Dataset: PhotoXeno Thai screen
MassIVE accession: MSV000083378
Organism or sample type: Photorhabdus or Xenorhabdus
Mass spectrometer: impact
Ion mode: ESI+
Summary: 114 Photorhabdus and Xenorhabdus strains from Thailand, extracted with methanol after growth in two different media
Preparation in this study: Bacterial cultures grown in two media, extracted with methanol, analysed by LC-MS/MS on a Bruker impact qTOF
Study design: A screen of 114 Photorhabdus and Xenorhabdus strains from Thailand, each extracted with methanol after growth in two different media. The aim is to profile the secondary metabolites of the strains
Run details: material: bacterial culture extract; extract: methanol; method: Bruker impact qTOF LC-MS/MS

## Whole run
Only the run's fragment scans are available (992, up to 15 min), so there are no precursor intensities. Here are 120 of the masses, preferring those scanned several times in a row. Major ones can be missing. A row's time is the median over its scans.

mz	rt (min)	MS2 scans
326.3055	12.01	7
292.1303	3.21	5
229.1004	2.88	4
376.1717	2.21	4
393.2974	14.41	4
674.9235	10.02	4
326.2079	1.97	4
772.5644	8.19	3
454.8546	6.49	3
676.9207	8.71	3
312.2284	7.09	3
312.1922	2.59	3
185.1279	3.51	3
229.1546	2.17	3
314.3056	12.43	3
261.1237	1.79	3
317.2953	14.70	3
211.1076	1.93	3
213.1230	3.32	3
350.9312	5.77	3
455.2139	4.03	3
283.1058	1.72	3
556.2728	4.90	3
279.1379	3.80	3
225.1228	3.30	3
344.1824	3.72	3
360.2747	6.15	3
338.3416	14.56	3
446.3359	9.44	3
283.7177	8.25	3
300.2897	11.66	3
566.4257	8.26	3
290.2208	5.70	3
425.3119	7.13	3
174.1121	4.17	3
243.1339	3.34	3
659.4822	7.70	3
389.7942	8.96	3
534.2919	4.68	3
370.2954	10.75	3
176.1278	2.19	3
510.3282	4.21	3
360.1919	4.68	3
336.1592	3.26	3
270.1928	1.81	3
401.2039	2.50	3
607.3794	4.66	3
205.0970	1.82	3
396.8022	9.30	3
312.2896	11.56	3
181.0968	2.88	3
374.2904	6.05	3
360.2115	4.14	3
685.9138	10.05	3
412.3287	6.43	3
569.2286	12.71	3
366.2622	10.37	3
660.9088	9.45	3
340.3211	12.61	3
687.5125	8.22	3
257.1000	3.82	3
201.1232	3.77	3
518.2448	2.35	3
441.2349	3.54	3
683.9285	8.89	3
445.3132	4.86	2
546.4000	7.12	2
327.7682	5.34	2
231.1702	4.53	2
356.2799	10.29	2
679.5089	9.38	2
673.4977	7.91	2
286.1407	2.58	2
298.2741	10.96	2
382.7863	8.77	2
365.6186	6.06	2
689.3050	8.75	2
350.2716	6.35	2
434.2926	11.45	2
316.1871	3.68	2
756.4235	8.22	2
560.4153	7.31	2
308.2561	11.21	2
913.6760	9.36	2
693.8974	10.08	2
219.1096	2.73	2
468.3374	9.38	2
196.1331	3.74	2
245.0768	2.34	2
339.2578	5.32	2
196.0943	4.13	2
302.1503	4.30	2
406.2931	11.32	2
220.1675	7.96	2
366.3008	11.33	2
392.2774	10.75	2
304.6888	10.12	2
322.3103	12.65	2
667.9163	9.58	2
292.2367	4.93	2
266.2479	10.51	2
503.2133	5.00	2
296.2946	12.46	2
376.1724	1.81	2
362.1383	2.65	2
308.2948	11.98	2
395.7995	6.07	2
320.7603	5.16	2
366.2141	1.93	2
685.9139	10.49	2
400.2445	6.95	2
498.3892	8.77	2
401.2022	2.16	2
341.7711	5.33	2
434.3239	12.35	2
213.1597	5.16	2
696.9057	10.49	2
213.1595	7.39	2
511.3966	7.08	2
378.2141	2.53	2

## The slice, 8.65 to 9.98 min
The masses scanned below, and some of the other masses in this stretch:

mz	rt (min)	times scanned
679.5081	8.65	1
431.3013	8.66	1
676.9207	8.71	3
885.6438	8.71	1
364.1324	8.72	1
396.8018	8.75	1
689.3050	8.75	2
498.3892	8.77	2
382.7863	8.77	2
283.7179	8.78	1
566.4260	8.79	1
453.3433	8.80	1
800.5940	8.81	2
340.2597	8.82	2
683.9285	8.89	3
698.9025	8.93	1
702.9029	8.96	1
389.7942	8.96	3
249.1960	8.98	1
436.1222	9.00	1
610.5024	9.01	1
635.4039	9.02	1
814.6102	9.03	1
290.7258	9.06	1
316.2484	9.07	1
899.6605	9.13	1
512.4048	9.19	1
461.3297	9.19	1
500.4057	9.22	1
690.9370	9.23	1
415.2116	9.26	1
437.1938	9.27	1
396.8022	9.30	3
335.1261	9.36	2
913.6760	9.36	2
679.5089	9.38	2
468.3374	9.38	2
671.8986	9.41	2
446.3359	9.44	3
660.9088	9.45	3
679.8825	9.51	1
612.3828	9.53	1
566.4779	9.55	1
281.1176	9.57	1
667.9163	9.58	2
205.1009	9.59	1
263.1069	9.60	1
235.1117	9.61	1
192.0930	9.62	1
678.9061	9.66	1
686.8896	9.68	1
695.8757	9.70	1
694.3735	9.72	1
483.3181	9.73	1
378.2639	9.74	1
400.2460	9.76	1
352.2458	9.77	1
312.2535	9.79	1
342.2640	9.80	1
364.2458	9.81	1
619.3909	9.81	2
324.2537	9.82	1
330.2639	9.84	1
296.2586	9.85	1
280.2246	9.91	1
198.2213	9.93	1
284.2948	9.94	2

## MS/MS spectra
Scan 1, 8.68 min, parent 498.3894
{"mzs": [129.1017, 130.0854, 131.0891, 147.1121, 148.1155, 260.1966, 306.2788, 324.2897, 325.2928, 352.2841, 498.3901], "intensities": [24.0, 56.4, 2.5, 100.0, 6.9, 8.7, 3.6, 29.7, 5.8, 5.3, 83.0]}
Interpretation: Likely formula C27H51N3O5 ([M+H]+, ion C27H52N3O5+). Estimated probability 0.81.
Fragment ions: 498.3901 C27H52N3O5+ (precursor); 352.2841 C21H38NO3+ (loss of C6H14N2O2); 324.2897 C20H38NO2+ (loss of C7H14N2O3); 147.1121 C6H15N2O2+; 130.0854 C6H12NO2+

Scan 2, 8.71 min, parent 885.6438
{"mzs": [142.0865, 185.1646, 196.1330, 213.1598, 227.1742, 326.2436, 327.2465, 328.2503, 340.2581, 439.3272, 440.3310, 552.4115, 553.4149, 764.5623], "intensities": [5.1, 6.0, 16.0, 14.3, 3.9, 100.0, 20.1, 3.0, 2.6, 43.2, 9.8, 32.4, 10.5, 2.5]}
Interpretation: Likely formula C48H84N8O7 ([M+H]+, ion C48H85N8O7+). Estimated probability 0.89.
Fragment ions: 213.1598 C11H21N2O2+; 196.1330 C11H18NO2+; 185.1646 C10H21N2O+; 142.0865 C7H12NO2+
Ranked candidates for C48H84N8O7 [M+H]+: CNC(C(=O)NC(C(=O)N(C)C(C(=O)N(C)C(C(=O)NC(C(=O)N(C)C(C(=O)N(C)C(C(=O)NCCc1ccccc1)C(C)C)C(C)C)C(C)C)C(C)C)C(C)C)C(C)C)C(C)C (0.19); CNC(C(=O)NC(C(=O)N(C)C(C(=O)N(C)C(C(=O)N(C)C(C(=O)NC(C(=O)N(C)C(C(=O)NCCc1ccccc1)C(C)C)C(C)C)C(C)C)C(C)C)C(C)C)C(C)C)C(C)C (in silico) (0.16); other (0.65)

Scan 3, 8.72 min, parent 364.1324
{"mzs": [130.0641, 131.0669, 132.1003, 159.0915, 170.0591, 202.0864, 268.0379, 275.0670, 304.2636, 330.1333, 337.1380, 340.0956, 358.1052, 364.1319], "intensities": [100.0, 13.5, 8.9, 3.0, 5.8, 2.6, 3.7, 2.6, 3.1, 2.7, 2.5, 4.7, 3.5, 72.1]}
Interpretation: Formula candidates: C13H22N3O9+ 0.19. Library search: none.

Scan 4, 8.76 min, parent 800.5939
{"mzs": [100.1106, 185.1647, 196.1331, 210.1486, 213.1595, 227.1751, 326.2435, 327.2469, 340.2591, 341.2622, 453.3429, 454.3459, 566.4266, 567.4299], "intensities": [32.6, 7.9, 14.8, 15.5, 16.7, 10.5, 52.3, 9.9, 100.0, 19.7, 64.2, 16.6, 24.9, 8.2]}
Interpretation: Likely formula C44H77N7O6 ([M+H]+, ion C44H78N7O6+). Estimated probability 0.76.
Fragment ions: 227.1751 C12H23N2O2+; 213.1595 C11H21N2O2+; 210.1486 C12H20NO2+; 196.1331 C11H18NO2+; 185.1647 C10H21N2O+; 100.1106 C6H14N+
Ranked candidates for C44H77N7O6 [M+H]+: Rhabdopeptide 5, CNC(CC(C)C)C(=O)N(C)C(C(=O)NC(C(=O)N(C)C(C(=O)N(C)C(C(=O)N(C)C(C(=O)NCCc1ccccc1)C(C)C)C(C)C)C(C)C)C(C)C)C(C)C (0.15); CNC(CC(C)C)C(=O)NC(C(=O)N(C)C(C(=O)N(C)C(C(=O)N(C)C(C(=O)N(C)C(C(=O)NCCc1ccccc1)C(C)C)C(C)C)C(C)C)C(C)C)C(C)C (0.05); CC(C)C(NC(=O)C(C(C)C)N(C)C)C(=O)N(C)C(C(=O)N(C)C(C(=O)N(C)C(C(=O)N(C)C(C(=O)NCCc1ccccc1)C(C)C)C(C)C)C(C)C)C(C)C (in silico) (0.05); other (0.75)

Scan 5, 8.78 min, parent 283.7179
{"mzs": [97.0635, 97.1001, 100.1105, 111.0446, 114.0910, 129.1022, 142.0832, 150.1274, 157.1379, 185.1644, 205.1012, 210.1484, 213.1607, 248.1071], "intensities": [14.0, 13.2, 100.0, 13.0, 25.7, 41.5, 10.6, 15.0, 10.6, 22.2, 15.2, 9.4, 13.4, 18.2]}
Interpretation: Formula: undetermined. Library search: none.

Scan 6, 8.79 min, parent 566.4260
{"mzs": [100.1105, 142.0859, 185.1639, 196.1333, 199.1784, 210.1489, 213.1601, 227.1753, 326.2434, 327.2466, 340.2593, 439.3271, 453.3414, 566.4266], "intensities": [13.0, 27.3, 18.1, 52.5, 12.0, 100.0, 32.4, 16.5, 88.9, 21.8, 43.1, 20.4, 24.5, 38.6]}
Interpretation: Ion formula probably C30H56N5O5+. Estimated probability 0.61.
Fragment ions: 566.4266 C30H56N5O5+ (precursor); 340.2593 C18H34N3O3+; 326.2434 C17H32N3O3+; 227.1753 C12H23N2O2+; 210.1489 C12H20NO2+; 199.1784 C11H23N2O+; 196.1333 C11H18NO2+; 185.1639 C10H21N2O+; 142.0859 C7H12NO2+; 100.1105 C6H14N+

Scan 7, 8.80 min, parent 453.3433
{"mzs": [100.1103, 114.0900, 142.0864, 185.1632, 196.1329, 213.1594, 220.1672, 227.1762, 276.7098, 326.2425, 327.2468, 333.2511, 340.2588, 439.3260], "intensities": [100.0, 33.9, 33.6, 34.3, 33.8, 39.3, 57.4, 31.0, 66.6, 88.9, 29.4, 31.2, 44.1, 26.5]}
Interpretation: Small ions: 100.1103 C6H14N+. Formula: undetermined. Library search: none.

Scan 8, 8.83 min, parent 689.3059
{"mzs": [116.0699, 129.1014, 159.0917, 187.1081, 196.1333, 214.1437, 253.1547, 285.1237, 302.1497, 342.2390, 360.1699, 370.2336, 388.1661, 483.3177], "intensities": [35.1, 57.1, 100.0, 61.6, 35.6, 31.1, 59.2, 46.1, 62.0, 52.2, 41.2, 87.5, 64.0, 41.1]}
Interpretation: [M+H]+ of C39H40N6O6; probably xeneprotide A, CC1OC(=O)C2CCCN2C(=O)C(Cc2c[nH]c3ccccc23)NC(=O)C(Cc2c[nH]c3ccccc23)NC(=O)C1NC(=O)Cc1ccccc1 or a near isomer. Estimated probability 0.83.
Fragment ions: 214.1437 C11H20NO3+; 196.1333 C11H18NO2+; 187.1081 C8H15N2O3+; 159.0917 C10H11N2+; 116.0699 C5H10NO2+

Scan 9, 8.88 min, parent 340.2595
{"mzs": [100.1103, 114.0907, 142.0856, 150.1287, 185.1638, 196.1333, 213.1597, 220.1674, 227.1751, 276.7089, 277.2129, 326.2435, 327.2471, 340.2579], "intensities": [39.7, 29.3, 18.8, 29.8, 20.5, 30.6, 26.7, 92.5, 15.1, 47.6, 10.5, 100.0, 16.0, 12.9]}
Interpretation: Small ions: 150.1287 C10H16N+, 100.1103 C6H14N+. Formula: undetermined. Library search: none.

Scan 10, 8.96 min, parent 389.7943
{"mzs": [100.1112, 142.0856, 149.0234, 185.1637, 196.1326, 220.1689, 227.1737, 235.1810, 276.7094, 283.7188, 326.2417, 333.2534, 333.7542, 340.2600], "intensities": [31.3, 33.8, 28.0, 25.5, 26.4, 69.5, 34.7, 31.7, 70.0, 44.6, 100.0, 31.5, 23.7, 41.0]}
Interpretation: Small ions: 100.1112 C6H14N+. Formula: undetermined. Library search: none.

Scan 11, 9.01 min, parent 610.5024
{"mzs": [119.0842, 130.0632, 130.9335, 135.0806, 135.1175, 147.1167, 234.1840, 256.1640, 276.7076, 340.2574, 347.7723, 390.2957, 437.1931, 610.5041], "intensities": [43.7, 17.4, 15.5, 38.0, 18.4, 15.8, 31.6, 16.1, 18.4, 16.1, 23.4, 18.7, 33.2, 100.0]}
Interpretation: The ion is C36H68NO6+. A better scan would help confirm this.

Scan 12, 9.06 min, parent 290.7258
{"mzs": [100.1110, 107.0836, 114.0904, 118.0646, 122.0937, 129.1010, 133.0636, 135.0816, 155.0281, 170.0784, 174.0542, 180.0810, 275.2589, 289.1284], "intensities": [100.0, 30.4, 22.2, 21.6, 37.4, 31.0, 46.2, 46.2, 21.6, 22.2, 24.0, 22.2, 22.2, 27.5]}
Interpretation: Formula: undetermined. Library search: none.

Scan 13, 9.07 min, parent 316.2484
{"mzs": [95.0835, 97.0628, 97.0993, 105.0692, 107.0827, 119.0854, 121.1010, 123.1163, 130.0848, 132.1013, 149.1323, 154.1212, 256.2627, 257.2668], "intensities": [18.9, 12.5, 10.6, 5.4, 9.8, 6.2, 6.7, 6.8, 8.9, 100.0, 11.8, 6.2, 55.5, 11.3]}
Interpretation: Ion formula probably C17H34NO4+. Estimated probability 0.60.
Fragment ions: 154.1212 C9H16NO+ (loss of C8H18O3); 149.1323 C11H17+; 132.1013 C6H14NO2+ (loss of C11H20O2); 130.0848 C6H12NO2+ (loss of C11H22O2); 123.1163 C9H15+ (loss of C8H19NO4); 121.1010 C9H13+; 119.0854 C9H11+; 105.0692 C8H9+; 97.0993 C7H13+; 97.0628 C6H9O+; 95.0835 C7H11+

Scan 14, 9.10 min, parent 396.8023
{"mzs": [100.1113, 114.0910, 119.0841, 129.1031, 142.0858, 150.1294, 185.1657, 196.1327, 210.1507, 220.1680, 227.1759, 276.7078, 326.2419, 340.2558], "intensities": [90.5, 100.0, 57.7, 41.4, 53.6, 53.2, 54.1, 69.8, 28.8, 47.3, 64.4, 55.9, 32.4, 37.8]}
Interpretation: Small ions: 100.1113 C6H14N+. Formula: undetermined. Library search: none.

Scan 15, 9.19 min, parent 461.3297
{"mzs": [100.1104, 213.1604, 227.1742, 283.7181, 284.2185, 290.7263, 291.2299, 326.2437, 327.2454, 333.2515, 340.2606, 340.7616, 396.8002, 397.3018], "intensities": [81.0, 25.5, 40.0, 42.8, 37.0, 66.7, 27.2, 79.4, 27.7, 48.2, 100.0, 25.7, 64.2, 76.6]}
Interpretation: Small ions: 100.1104 C6H14N+. Formula: undetermined. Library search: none.

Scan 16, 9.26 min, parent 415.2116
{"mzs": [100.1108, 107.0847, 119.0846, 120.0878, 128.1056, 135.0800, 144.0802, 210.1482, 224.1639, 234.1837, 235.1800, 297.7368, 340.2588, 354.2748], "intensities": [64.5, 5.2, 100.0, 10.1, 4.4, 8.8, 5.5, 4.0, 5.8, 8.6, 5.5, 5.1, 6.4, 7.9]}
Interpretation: Ion formula probably C24H31O6+. Estimated probability 0.58.
Fragment ions: 135.0800 C9H11O+; 119.0846 C9H11+; 107.0847 C8H11+

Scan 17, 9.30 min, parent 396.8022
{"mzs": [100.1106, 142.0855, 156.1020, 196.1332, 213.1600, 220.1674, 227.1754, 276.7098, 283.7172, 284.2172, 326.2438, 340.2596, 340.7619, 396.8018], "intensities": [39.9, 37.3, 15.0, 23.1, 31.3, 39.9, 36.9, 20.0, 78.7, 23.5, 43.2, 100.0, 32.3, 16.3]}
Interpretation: Small ions: 100.1106 C6H14N+. Formula: undetermined. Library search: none.

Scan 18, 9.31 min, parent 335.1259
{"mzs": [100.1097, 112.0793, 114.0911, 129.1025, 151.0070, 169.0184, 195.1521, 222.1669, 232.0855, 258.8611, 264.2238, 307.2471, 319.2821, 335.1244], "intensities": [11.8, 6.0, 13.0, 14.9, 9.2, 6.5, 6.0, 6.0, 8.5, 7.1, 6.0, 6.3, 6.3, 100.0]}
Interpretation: Ion formula probably C16H19N2O6+. A better scan would help confirm this.

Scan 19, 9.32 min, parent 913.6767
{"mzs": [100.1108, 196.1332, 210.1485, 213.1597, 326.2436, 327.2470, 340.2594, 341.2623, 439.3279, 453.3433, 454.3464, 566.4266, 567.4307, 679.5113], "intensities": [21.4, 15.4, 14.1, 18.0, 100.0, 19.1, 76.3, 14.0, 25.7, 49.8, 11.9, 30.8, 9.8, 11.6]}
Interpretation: Likely formula C50H88N8O7 ([M+H]+, ion C50H89N8O7+). Estimated probability 0.78.
Fragment ions: 213.1597 C11H21N2O2+; 210.1485 C12H20NO2+; 196.1332 C11H18NO2+; 100.1108 C6H14N+
Ranked candidates for C50H88N8O7 [M+H]+: CC(C)C(NC(=O)C(C(C)C)N(C)C)C(=O)N(C)C(C(=O)N(C)C(C(=O)N(C)C(C(=O)N(C)C(C(=O)N(C)C(C(=O)NCCc1ccccc1)C(C)C)C(C)C)C(C)C)C(C)C)C(C)C (in silico) (0.13); CNC(CC(C)C)C(=O)N(C)C(C(=O)NC(C(=O)N(C)C(C(=O)N(C)C(C(=O)N(C)C(C(=O)N(C)C(C(=O)NCCc1ccccc1)C(C)C)C(C)C)C(C)C)C(C)C)C(C)C)C(C)C (0.07); other (0.80)

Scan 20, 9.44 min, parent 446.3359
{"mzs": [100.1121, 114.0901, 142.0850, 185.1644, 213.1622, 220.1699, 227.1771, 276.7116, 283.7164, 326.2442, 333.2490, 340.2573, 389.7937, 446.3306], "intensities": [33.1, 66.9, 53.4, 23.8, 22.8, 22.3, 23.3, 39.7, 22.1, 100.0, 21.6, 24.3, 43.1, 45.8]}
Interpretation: Small ions: 100.1121 C6H14N+. Formula candidates: C26H44N3O3+ 0.17. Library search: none.

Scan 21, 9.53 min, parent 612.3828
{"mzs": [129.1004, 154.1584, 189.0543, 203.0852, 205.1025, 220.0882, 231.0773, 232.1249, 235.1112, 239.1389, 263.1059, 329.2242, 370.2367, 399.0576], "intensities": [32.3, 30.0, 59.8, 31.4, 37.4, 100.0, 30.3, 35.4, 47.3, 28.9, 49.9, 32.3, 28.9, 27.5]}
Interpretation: Small ions: 154.1584 C10H20N+. Formula: undetermined. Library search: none.

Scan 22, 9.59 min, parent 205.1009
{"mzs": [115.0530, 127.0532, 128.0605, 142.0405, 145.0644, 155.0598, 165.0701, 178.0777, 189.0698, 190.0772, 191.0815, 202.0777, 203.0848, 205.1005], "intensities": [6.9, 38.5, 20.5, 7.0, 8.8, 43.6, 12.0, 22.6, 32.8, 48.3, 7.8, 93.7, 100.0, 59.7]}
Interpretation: Ion formula probably C16H13+.

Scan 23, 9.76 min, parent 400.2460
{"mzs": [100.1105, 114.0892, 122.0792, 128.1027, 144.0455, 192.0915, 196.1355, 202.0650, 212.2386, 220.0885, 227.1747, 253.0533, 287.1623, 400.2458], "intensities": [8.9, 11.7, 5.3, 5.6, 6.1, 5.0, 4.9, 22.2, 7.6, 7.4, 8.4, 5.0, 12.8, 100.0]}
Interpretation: Likely formula C22H35NO4 ([M+Na]+, ion C22H35NNaO4+). This ion alone may not settle the call. Estimated probability 0.91.
Fragment ions: 400.2458 C22H35NNaO4+ (precursor); 144.0455 C9H6NO+; 122.0792 C4H12NO3+; 114.0892 C6H12NO+; 100.1105 C6H14N+

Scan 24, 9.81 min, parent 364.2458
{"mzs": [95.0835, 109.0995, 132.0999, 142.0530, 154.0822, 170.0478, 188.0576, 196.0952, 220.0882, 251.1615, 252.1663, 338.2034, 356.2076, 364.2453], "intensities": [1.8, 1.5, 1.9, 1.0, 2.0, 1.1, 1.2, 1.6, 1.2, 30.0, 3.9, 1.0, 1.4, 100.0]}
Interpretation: Ion formula probably C19H35NNaO4+. Estimated probability 0.53.
Fragment ions: 364.2453 C19H35NNaO4+ (precursor); 154.0822 C6H13NNaO2+; 132.0999 C6H14NO2+

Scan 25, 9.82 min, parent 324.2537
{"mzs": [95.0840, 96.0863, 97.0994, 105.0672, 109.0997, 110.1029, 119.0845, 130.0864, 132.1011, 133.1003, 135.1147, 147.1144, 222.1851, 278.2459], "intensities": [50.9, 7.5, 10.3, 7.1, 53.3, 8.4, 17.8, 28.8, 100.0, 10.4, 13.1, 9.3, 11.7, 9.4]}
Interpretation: Ion formula probably C19H34NO3+. A better scan would help confirm this. Estimated probability 0.75.
Fragment ions: 278.2459 C18H32NO+ (loss of CH2O2); 222.1851 C14H24NO+ (loss of C5H10O2); 147.1144 C11H15+ (loss of C8H19NO3); 135.1147 C10H15+ (loss of C9H19NO3); 133.1003 C10H13+ (loss of C9H21NO3); 132.1011 C6H14NO2+ (loss of C13H20O); 130.0864 C6H12NO2+ (loss of C13H22O); 119.0845 C9H11+; 109.0997 C8H13+; 97.0994 C7H13+; 95.0840 C7H11+

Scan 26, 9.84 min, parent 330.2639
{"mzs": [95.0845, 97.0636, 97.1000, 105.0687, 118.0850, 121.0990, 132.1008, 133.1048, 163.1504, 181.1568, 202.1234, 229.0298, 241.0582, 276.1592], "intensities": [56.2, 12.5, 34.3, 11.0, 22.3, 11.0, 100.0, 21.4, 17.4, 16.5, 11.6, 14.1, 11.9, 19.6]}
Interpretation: Ion formula probably C18H36NO4+. Estimated probability 0.83.
Fragment ions: 181.1568 C12H21O+ (loss of C6H15NO3); 132.1008 C6H14NO2+ (loss of C12H22O2); 121.0990 C9H13+; 118.0850 C5H12NO2+; 105.0687 C8H9+; 97.1000 C7H13+; 97.0636 C6H9O+; 95.0845 C7H11+

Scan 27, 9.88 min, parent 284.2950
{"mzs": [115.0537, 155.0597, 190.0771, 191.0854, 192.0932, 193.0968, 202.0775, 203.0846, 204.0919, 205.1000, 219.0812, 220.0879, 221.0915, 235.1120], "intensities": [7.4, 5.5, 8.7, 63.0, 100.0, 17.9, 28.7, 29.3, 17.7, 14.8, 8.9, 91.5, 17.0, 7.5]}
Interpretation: Ion formula probably C18H38NO+. A better scan would help confirm this. Some main peaks are unassigned, so the spectrum may be mixed.

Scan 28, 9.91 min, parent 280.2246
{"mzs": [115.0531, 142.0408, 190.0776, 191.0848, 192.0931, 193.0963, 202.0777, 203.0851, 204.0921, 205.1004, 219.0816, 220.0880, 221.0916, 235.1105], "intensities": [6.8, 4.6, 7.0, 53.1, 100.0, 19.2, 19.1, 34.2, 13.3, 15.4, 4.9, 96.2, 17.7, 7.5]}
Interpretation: Ion formula probably C15H31NNaO2+. This ion alone may not settle the call. Some main peaks are unassigned, so the spectrum may be mixed.

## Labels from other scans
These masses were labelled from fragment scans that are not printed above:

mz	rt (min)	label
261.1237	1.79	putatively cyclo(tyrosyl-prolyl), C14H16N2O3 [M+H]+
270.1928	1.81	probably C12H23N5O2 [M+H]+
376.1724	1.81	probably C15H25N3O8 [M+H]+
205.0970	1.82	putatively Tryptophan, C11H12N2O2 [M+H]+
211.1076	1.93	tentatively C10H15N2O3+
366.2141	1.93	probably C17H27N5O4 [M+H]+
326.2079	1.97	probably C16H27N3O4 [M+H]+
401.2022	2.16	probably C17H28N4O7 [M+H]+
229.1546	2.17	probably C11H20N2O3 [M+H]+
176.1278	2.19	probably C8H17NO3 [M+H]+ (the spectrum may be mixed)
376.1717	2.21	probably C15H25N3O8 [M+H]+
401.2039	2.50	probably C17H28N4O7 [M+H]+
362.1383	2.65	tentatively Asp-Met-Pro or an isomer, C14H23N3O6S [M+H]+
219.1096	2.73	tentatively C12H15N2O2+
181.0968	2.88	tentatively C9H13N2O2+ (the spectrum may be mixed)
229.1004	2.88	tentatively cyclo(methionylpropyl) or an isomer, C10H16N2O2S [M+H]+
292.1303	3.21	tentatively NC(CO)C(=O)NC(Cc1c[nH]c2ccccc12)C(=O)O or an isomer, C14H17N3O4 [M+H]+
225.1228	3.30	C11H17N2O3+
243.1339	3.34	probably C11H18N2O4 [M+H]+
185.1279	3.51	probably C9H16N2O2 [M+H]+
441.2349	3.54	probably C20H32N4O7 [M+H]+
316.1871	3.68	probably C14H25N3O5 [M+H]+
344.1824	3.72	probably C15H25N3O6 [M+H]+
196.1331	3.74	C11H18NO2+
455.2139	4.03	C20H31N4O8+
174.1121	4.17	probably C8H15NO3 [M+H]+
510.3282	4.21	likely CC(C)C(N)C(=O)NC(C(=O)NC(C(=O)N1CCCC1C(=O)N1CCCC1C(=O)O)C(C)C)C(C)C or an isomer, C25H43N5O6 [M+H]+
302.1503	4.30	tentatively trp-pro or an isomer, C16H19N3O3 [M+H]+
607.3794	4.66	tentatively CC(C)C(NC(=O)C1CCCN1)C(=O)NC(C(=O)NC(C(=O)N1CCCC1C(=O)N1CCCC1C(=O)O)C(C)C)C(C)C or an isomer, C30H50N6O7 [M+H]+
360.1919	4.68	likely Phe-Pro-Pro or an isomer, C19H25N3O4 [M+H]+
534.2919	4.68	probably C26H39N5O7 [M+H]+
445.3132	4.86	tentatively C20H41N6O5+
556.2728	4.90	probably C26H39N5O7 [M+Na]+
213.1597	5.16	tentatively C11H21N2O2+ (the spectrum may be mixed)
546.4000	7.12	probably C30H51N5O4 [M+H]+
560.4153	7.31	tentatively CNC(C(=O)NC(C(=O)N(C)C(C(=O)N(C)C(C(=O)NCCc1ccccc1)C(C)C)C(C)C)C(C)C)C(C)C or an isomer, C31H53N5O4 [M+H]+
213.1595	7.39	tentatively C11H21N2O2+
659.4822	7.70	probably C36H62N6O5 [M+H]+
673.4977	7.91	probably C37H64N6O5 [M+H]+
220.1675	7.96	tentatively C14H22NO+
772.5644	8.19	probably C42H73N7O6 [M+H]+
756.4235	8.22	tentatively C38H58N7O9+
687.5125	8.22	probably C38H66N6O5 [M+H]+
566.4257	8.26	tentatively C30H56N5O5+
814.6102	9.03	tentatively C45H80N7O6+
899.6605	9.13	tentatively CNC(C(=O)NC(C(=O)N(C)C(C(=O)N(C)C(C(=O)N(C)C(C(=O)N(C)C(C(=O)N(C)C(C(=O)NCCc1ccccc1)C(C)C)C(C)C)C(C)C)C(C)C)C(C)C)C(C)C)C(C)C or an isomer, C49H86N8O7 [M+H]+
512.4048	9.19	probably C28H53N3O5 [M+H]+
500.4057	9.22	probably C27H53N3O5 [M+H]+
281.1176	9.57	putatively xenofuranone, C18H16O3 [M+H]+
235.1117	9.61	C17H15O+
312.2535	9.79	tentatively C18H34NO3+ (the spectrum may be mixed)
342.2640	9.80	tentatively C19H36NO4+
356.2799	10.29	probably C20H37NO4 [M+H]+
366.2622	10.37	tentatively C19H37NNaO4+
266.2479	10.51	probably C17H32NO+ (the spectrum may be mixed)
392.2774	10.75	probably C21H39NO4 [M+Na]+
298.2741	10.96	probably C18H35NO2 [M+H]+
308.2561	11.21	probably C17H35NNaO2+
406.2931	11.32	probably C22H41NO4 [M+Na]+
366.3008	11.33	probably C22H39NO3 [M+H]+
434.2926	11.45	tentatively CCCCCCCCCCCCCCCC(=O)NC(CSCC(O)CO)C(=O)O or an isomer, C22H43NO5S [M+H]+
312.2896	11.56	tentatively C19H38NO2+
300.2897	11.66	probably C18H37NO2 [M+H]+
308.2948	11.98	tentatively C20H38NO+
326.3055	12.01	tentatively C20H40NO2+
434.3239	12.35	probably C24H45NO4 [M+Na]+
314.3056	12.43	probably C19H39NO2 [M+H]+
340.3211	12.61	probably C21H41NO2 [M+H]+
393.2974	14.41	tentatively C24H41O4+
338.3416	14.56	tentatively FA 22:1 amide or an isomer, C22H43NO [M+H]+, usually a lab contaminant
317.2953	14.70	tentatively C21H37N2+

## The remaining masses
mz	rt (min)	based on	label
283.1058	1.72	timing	probably [M+Na]+ of the molecule that gives 261.1237 (putatively cyclo(tyrosyl-prolyl))
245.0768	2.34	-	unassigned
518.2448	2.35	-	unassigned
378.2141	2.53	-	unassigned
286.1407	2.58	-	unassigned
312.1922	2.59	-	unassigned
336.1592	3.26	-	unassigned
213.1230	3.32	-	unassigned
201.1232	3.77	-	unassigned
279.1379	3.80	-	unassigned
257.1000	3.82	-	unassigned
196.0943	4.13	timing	probably [M+Na]+ of the molecule that gives 174.1121 (C8H15NO3)
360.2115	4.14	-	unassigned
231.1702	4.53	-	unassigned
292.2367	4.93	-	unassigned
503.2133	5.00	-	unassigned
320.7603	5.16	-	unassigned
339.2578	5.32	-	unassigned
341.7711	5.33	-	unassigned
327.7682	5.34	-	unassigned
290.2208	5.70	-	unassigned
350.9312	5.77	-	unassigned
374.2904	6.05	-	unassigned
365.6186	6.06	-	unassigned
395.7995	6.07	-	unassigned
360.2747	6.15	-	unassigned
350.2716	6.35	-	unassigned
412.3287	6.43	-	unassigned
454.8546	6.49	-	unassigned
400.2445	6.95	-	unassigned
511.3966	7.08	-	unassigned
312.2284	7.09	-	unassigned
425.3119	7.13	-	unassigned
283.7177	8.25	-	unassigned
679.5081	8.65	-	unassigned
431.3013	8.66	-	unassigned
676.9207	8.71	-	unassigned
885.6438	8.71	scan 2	probably C48H84N8O7 [M+H]+
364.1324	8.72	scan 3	unassigned
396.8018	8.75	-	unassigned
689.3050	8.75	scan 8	likely xeneprotide A or an isomer, C39H40N6O6 [M+H]+
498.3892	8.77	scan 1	probably C27H51N3O5 [M+H]+
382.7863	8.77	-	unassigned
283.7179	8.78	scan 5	unassigned
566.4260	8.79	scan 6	tentatively C30H56N5O5+
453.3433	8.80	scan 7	unassigned
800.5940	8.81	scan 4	probably C44H77N7O6 [M+H]+
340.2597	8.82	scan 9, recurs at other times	unassigned (perhaps background, or a peak's tail)
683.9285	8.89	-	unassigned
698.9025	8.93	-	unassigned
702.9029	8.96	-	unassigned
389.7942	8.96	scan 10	unassigned
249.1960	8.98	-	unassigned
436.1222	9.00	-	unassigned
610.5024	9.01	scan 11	probably C36H68NO6+
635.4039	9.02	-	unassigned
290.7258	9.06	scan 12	unassigned
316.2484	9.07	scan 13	tentatively C17H34NO4+
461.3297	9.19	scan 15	unassigned
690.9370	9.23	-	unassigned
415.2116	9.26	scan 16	tentatively C24H31O6+
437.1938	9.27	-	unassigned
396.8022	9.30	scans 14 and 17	unassigned
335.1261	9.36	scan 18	tentatively C16H19N2O6+
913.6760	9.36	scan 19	probably C50H88N8O7 [M+H]+
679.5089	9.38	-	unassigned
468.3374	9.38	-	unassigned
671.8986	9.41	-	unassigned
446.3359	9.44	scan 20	unassigned
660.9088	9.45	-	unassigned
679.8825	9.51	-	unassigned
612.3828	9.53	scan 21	unassigned
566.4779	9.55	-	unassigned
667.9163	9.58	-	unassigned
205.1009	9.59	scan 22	tentatively C16H13+
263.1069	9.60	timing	probably [M+H-H2O]+ of the molecule that gives 281.1176 (putatively xenofuranone)
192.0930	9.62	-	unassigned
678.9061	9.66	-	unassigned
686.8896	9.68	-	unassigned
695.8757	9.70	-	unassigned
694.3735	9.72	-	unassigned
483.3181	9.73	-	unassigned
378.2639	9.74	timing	probably [M+H]+ of the molecule that gives 400.2460 (C22H35NO4)
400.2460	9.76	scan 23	probably C22H35NO4 [M+Na]+
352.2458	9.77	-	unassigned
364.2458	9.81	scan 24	tentatively C19H35NNaO4+
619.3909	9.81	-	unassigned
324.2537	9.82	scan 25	tentatively C19H34NO3+
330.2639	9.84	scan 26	tentatively C18H36NO4+
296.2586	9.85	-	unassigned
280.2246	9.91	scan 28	tentatively C15H31NNaO2+ (the spectrum may be mixed)
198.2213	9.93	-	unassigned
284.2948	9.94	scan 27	tentatively C18H38NO+ (the spectrum may be mixed)
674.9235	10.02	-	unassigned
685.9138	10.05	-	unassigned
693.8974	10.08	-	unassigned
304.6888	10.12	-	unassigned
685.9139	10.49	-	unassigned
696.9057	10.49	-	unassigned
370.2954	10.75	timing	probably [M+H]+ of the molecule that gives 392.2774 (C21H39NO4)
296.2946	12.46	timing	probably [M+H-H2O]+ of the molecule that gives 314.3056 (C19H39NO2)
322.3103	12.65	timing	probably [M+H-H2O]+ of the molecule that gives 340.3211 (C21H41NO2)
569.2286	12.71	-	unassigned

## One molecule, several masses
- At 1.79 min, 2 masses probably come from one molecule, putatively cyclo(tyrosyl-prolyl) (C14H16N2O3): 261.1237 [M+H]+ and 283.1058 [M+Na]+.
- At 4.17 min, 2 masses probably come from one molecule, C8H15NO3: 174.1121 [M+H]+ and 196.0943 [M+Na]+.
- At 9.57 min, 2 masses probably come from one molecule, putatively xenofuranone (C18H16O3): 281.1176 [M+H]+ and 263.1069 [M+H-H2O]+.
- At 9.76 min, 2 masses probably come from one molecule, C22H35NO4: 400.2460 [M+Na]+ and 378.2639 [M+H]+.
- At 10.75 min, 2 masses probably come from one molecule, C21H39NO4: 392.2774 [M+Na]+ and 370.2954 [M+H]+.
- At 12.43 min, 2 masses probably come from one molecule, C19H39NO2: 314.3056 [M+H]+ and 296.2946 [M+H-H2O]+.
- At 12.61 min, 2 masses probably come from one molecule, C21H41NO2: 340.3211 [M+H]+ and 322.3103 [M+H-H2O]+.